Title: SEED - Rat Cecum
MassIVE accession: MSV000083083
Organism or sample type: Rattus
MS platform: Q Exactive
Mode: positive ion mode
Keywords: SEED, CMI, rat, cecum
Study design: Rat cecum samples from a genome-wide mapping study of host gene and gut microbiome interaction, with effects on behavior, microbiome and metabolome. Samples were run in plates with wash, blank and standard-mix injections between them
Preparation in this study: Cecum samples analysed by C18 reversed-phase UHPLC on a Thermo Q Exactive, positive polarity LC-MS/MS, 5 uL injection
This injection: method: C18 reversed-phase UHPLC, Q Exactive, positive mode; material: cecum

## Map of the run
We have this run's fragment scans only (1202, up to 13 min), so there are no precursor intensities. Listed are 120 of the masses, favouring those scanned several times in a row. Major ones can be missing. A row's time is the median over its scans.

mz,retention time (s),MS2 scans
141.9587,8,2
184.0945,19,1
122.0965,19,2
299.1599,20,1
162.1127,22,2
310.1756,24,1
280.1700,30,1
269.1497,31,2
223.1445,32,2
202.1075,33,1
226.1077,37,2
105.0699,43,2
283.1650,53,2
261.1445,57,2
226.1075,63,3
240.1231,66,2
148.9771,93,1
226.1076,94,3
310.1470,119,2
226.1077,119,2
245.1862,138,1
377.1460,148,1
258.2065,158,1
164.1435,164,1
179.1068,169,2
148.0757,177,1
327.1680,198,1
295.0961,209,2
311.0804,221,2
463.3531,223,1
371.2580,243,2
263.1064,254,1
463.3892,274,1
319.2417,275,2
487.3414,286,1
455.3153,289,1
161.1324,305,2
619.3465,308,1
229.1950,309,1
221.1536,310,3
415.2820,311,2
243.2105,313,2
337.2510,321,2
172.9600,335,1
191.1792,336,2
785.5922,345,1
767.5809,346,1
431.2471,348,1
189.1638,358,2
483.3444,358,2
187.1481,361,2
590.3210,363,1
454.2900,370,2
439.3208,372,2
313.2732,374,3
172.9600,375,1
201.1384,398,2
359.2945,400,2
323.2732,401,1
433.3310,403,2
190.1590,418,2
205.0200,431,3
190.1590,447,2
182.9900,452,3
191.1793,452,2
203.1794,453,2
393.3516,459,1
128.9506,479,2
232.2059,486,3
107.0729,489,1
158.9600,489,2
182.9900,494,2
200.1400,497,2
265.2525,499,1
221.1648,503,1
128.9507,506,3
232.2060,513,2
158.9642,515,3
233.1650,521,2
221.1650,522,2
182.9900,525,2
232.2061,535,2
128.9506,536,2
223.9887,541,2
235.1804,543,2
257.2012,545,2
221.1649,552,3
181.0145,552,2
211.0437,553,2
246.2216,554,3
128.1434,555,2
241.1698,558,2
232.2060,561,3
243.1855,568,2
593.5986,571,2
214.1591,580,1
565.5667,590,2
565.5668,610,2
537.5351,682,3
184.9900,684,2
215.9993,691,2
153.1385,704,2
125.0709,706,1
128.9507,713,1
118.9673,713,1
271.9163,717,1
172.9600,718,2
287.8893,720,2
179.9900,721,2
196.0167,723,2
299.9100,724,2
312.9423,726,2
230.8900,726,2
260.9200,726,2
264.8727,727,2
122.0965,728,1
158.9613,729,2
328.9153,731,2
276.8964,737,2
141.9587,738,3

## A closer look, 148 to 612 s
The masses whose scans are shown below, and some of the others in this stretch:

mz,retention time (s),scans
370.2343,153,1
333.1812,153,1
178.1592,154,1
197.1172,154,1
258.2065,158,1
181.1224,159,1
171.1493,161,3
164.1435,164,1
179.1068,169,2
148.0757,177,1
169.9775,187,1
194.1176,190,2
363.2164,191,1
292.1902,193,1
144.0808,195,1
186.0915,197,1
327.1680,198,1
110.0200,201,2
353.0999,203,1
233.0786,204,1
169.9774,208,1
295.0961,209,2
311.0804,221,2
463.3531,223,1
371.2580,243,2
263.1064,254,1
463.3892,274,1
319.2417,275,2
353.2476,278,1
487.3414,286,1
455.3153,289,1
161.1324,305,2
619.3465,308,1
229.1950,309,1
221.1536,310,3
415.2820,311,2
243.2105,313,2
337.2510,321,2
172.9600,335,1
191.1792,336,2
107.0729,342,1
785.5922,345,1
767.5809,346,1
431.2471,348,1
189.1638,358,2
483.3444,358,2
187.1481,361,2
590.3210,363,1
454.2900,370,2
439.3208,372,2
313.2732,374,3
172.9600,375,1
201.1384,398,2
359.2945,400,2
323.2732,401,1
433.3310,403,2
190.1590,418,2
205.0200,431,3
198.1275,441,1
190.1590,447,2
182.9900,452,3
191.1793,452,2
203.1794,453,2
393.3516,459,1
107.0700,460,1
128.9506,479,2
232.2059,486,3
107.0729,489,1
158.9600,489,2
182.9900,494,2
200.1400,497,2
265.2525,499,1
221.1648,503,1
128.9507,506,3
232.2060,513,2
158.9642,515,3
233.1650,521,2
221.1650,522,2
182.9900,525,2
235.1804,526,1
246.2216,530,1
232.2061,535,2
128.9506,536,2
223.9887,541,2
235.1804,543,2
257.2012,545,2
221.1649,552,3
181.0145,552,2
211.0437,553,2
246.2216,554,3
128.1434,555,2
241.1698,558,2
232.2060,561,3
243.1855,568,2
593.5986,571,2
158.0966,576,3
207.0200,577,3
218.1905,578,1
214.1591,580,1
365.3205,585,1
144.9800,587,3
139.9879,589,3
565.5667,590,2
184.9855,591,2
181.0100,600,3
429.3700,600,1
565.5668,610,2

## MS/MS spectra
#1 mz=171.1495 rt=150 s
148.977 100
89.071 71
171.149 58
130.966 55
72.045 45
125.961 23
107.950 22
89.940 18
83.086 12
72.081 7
Best ion formula, uncertain: C9H19N2O+. Much of the strong signal is not assigned to this ion.

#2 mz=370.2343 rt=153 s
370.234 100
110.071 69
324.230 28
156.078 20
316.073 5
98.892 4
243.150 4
Best ion formula, uncertain: C18H32N3O5+. Confidence 0.84. Likely class: Carboxylic acids and derivatives.

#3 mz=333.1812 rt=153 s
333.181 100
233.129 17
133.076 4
Likely formula C18H24N2O4 ([M+H]+, ion C18H25N2O4+). This scan alone may not settle the call. Confidence 0.72.

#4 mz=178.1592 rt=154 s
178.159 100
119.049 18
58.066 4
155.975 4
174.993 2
Best ion formula, uncertain: C12H20N+.

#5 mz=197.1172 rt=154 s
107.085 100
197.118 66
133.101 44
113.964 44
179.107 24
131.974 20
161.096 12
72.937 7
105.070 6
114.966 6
Likely Loliolide, CC1(C)CC(O)CC2(C)OC(=O)C=C12 (C11H16O3, [M+H]+). Confidence 0.87. Likely class: Benzofurans.
Candidates for C11H16O3 [M+H]+, with the chance of each:
- Loliolide, CC1(C)CC(O)CC2(C)OC(=O)C=C12 (0.87)
- not listed (0.13)

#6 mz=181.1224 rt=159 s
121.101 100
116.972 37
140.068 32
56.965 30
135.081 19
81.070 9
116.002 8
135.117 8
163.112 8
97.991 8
Likely formula C11H16O2 ([M+H]+, ion C11H17O2+). Confidence 0.81.
Candidates for C11H16O2 [M+H]+, with the chance of each:
- Dihydroactinidiolide, CC1(C)CCCC2(C)OC(=O)C=C12 (0.29)
- 5,6,7a-trimethyl-3,3a,4,7-tetrahydro-1-benzofuran-2-one, CC1=C(C)CC2(C)OC(=O)CC2C1 (0.08)
- O=C1CC2CCCC3CCCC32O1 (0.05)
- 6,6,8-trimethyl-2-oxabicyclo[3.3.1]non-7-en-3-one, CC1=CC(C)(C)C2CC(=O)OC1C2 (0.04)
- 7-oxatricyclo[4.3.3.01,6]dodecan-8-one, O=C1CC23CCCCC2(CCC3)O1 (0.03)
- not listed (0.51)

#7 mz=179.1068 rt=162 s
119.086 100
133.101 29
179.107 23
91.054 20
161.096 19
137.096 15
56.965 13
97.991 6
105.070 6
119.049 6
Likely formula C11H14O2 ([M+H]+, ion C11H15O2+). Confidence 0.77.

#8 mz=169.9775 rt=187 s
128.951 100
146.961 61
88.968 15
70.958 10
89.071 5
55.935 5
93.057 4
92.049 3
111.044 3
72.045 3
Reads as inorganic or metal-containing ion. Confidence 0.80.

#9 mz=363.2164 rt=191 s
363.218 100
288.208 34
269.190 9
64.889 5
Best ion formula, uncertain: C21H31O5+. Confidence 0.84.
Candidates for C21H30O5 [M+H]+, with the chance of each:
- CC12CCC(=O)C=C1C(OCC(=O)O)CC1C2CCC2(C)C(O)CCC12 (0.13)
- COC(=O)OC1CCC2(C)C(=CCC3C4CCC(=O)C4(C)CC(O)C32)C1 (0.08)
- CC12CC(OCC(=O)O)C(=O)C=C1CCC1C2CCC2(C)C(O)CCC12 (0.07)
- CC(=O)OC1CCC2(C)C(=CC(OO)C3C4CCC(=O)C4(C)CCC32)C1 (0.04)
- not listed (0.68)

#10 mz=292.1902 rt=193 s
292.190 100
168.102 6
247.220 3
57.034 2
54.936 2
Peaks explained: 168.102 C9H14NO2+, 57.034 C3H5O+. Best ion formula, uncertain: C17H26NO3+. Confidence 0.72.

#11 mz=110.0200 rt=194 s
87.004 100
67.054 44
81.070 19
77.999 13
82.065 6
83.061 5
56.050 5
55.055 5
Reads as inorganic or metal-containing ion. This scan alone may not settle the call. Confidence 0.90.

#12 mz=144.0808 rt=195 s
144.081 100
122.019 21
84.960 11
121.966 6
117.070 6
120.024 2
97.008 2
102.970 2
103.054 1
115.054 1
Ion formula C10H10N+; adduct and structure open. May be an in-source fragment.

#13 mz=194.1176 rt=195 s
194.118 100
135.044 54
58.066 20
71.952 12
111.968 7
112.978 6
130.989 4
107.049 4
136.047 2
Fragment formulas: 135.044 C8H7O2+, 107.049 C7H7O+, 58.066 C3H8N+. Likely formula C11H16NO2 ([M]+, ion C11H16NO2+). Confidence 0.81.
Candidates for C11H16NO2 [M]+, with the chance of each:
- (4-carboxyphenyl)methyl-trimethylazanium, C[N+](C)(C)Cc1ccc(C(=O)O)cc1 (0.48)
- (3-carboxyphenyl)methyl-trimethylazanium, C[N+](C)(C)Cc1cccc(C(=O)O)c1 (0.03)
- not listed (0.49)

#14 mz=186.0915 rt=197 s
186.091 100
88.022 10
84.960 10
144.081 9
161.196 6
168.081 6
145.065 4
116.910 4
Ion formula C12H12NO+; adduct and structure open. This scan alone may not settle the call.

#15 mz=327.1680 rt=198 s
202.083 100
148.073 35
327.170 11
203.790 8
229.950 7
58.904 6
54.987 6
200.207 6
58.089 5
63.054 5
Assigned ions: 202.083 C10H13NNaO2+, 148.073 C7H11NNaO+. Best ion formula, uncertain: C17H24N2NaO3+. Confidence 0.69.

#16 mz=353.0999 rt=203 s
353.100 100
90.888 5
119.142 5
Best ion formula, uncertain: C18H18NaO6+. This scan alone may not settle the call.

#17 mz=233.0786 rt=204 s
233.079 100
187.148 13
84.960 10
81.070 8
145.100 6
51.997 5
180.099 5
Ion formula C11H14NaO4+; adduct and structure open. This scan alone may not settle the call.

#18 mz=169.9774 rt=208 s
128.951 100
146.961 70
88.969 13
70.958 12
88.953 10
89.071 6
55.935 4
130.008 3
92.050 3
Reads as inorganic or metal-containing ion. Confidence 0.80.

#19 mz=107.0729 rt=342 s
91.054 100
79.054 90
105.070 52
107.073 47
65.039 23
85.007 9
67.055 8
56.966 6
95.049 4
Low-mass fragments fit 91.054 C7H7+, 79.054 C6H7+.

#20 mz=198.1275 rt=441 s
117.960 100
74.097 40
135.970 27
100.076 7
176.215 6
Ion formula C14H16N+; adduct and structure open. This scan alone may not settle the call. Much of the strong signal is not assigned to this ion.

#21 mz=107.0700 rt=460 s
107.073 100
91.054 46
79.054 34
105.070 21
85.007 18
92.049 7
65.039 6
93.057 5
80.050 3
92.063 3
Unassigned.

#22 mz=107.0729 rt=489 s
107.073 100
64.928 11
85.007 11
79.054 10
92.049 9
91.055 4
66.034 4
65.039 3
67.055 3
Low-mass fragments fit 92.049 C6H6N+, 91.055 C7H7+, 79.054 C6H7+, 67.055 C5H7+, 66.034 C4H4N+.

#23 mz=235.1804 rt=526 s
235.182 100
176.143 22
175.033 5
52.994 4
Likely formula C14H22N2O ([M+H]+, ion C14H23N2O+). Confidence 0.91.

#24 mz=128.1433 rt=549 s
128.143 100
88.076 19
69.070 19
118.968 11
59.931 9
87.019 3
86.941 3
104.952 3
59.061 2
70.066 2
Likely formula C8H17N ([M+H]+, ion C8H18N+).

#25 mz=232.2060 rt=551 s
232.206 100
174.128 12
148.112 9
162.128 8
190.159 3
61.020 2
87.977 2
Ion formula C16H26N+; adduct and structure open. Confidence 1.00.

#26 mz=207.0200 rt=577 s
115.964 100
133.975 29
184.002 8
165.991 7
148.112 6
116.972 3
Reads as inorganic or metal-containing ion. This scan alone may not settle the call. Confidence 0.78.

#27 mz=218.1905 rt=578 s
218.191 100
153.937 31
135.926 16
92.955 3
Best ion formula, uncertain: C15H24N+. This scan alone may not settle the call.

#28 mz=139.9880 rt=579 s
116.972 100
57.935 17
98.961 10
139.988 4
Reads as inorganic or metal-containing ion. Confidence 0.80.

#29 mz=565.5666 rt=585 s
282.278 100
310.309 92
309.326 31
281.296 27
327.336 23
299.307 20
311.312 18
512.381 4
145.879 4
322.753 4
[M+H]+ of C36H72N2O2; probably N-[2-(hexadecanoylamino)ethyl]octadecanamide, CCCCCCCCCCCCCCCCCC(=O)NCCNC(=O)CCCCCCCCCCCCCCC or a near isomer. Confidence 0.73. Likely class: Fatty Acyls.

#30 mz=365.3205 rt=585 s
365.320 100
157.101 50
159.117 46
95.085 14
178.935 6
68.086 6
Best ion formula, uncertain: C27H41+. This scan alone may not settle the call. Confidence 0.76.

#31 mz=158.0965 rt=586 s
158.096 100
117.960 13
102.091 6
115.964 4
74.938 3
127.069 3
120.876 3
Reads as inorganic or metal-containing ion. This scan alone may not settle the call. Confidence 0.78.

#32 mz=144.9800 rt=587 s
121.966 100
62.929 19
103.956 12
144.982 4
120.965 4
Reads as inorganic or metal-containing ion. This scan alone may not settle the call. Confidence 0.78.

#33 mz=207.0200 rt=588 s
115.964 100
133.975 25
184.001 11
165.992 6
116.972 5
Reads as inorganic or metal-containing ion. This scan alone may not settle the call. Confidence 0.78.

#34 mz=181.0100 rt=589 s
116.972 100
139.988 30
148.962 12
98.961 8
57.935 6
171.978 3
Reads as inorganic or metal-containing ion. Confidence 0.80.

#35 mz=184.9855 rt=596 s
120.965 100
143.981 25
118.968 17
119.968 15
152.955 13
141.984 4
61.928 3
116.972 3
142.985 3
Reads as inorganic or metal-containing ion. Confidence 0.80.

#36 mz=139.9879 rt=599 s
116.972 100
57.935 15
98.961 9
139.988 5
Reads as inorganic or metal-containing ion. Confidence 0.80.

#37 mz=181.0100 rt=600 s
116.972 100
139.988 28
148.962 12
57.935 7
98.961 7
Reads as inorganic or metal-containing ion. Confidence 0.80.

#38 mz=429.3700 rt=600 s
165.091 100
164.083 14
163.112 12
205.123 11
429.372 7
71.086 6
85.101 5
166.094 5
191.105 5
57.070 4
Candidate ion formulas, none certain: C27H50NaO2+, score 0.10. Low-mass fragments fit 165.091 C10H13O2+, 163.112 C11H15O+, 71.086 C5H11+.

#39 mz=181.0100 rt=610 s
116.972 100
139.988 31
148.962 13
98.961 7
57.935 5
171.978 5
Reads as inorganic or metal-containing ion. Confidence 0.80.

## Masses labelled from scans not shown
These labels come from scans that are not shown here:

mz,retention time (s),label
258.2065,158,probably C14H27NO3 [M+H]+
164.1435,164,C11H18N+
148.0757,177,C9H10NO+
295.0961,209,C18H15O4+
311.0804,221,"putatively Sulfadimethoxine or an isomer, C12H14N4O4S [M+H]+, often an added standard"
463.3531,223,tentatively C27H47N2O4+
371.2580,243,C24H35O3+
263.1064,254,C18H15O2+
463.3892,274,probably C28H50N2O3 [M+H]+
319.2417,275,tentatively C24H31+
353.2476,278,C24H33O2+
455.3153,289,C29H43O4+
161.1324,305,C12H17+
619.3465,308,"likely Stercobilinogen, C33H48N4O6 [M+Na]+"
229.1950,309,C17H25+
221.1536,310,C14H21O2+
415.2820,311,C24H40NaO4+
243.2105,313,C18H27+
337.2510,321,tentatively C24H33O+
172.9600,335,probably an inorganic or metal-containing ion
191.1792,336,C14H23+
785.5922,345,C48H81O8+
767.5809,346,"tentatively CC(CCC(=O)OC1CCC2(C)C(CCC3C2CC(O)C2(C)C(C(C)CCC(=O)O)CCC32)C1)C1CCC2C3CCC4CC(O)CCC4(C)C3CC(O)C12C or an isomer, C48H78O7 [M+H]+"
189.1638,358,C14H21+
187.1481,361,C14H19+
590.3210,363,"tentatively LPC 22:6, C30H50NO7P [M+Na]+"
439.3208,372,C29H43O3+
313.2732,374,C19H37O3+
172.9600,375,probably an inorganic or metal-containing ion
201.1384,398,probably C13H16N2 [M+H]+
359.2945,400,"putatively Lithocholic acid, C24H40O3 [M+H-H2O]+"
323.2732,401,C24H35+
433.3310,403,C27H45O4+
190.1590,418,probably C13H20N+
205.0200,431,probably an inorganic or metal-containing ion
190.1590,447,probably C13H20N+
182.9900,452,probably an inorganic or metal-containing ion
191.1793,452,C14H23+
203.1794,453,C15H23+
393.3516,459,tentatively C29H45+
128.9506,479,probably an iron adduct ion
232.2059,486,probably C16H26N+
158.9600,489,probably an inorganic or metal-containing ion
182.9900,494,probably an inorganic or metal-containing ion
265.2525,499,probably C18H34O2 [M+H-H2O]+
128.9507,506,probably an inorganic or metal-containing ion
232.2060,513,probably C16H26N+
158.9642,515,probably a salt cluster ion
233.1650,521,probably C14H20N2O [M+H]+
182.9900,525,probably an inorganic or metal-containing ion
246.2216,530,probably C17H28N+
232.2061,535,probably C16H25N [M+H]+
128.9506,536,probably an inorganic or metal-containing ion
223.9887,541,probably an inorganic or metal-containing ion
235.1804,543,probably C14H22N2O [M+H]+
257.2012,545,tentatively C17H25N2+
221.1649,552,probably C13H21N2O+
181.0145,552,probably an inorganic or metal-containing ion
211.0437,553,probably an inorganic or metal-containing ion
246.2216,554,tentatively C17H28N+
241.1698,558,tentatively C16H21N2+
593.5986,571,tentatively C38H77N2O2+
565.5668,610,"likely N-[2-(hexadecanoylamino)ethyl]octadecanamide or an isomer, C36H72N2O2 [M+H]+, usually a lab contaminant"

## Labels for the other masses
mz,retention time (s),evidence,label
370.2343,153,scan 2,tentatively C18H32N3O5+
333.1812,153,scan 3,probably C18H24N2O4 [M+H]+
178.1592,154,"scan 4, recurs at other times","tentatively C12H20N+ (perhaps background, or a peak's tail)"
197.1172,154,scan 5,"likely Loliolide, C11H16O3 [M+H]+"
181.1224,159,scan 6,probably C11H16O2 [M+H]+
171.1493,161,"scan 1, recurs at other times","tentatively C9H19N2O+ (the spectrum may be mixed) (perhaps background, or a peak's tail)"
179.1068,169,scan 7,probably C11H14O2 [M+H]+
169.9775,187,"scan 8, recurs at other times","probably an inorganic or metal-containing ion (perhaps background, or a peak's tail)"
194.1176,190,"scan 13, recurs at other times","probably C11H16NO2 [M]+ (perhaps background, or a peak's tail)"
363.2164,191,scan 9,tentatively C21H31O5+
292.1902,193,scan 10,tentatively C17H26NO3+
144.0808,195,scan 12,probably C10H10N+
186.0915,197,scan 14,probably C12H12NO+
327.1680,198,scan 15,tentatively C17H24N2NaO3+
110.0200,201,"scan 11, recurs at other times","probably an inorganic or metal-containing ion (perhaps background, or a peak's tail)"
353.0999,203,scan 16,tentatively C18H18NaO6+
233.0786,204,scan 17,probably C11H14NaO4+
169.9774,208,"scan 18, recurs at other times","probably an inorganic or metal-containing ion (perhaps background, or a peak's tail)"
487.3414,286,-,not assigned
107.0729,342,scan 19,not assigned
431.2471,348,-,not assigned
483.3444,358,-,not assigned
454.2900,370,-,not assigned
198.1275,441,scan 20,probably C14H16N+ (the spectrum may be mixed)
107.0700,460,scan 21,not assigned
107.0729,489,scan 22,not assigned
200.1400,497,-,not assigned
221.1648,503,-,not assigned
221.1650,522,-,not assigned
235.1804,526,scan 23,probably C14H22N2O [M+H]+
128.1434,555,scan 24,probably C8H17N [M+H]+
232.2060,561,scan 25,C16H26N+
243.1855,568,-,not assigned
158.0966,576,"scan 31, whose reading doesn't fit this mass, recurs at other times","not assigned (perhaps background, or a peak's tail)"
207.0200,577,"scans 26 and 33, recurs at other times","probably an inorganic or metal-containing ion (perhaps background, or a peak's tail)"
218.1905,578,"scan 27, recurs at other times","tentatively C15H24N+ (perhaps background, or a peak's tail)"
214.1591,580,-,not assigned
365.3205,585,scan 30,tentatively C27H41+
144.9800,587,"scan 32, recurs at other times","probably an inorganic or metal-containing ion (perhaps background, or a peak's tail)"
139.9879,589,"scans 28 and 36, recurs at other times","probably an inorganic or metal-containing ion (perhaps background, or a peak's tail)"
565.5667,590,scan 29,"likely N-[2-(hexadecanoylamino)ethyl]octadecanamide or an isomer, C36H72N2O2 [M+H]+, usually a lab contaminant"
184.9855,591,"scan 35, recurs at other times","probably an inorganic or metal-containing ion (perhaps background, or a peak's tail)"
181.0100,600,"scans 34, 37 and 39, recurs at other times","probably an inorganic or metal-containing ion (perhaps background, or a peak's tail)"
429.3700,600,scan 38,not assigned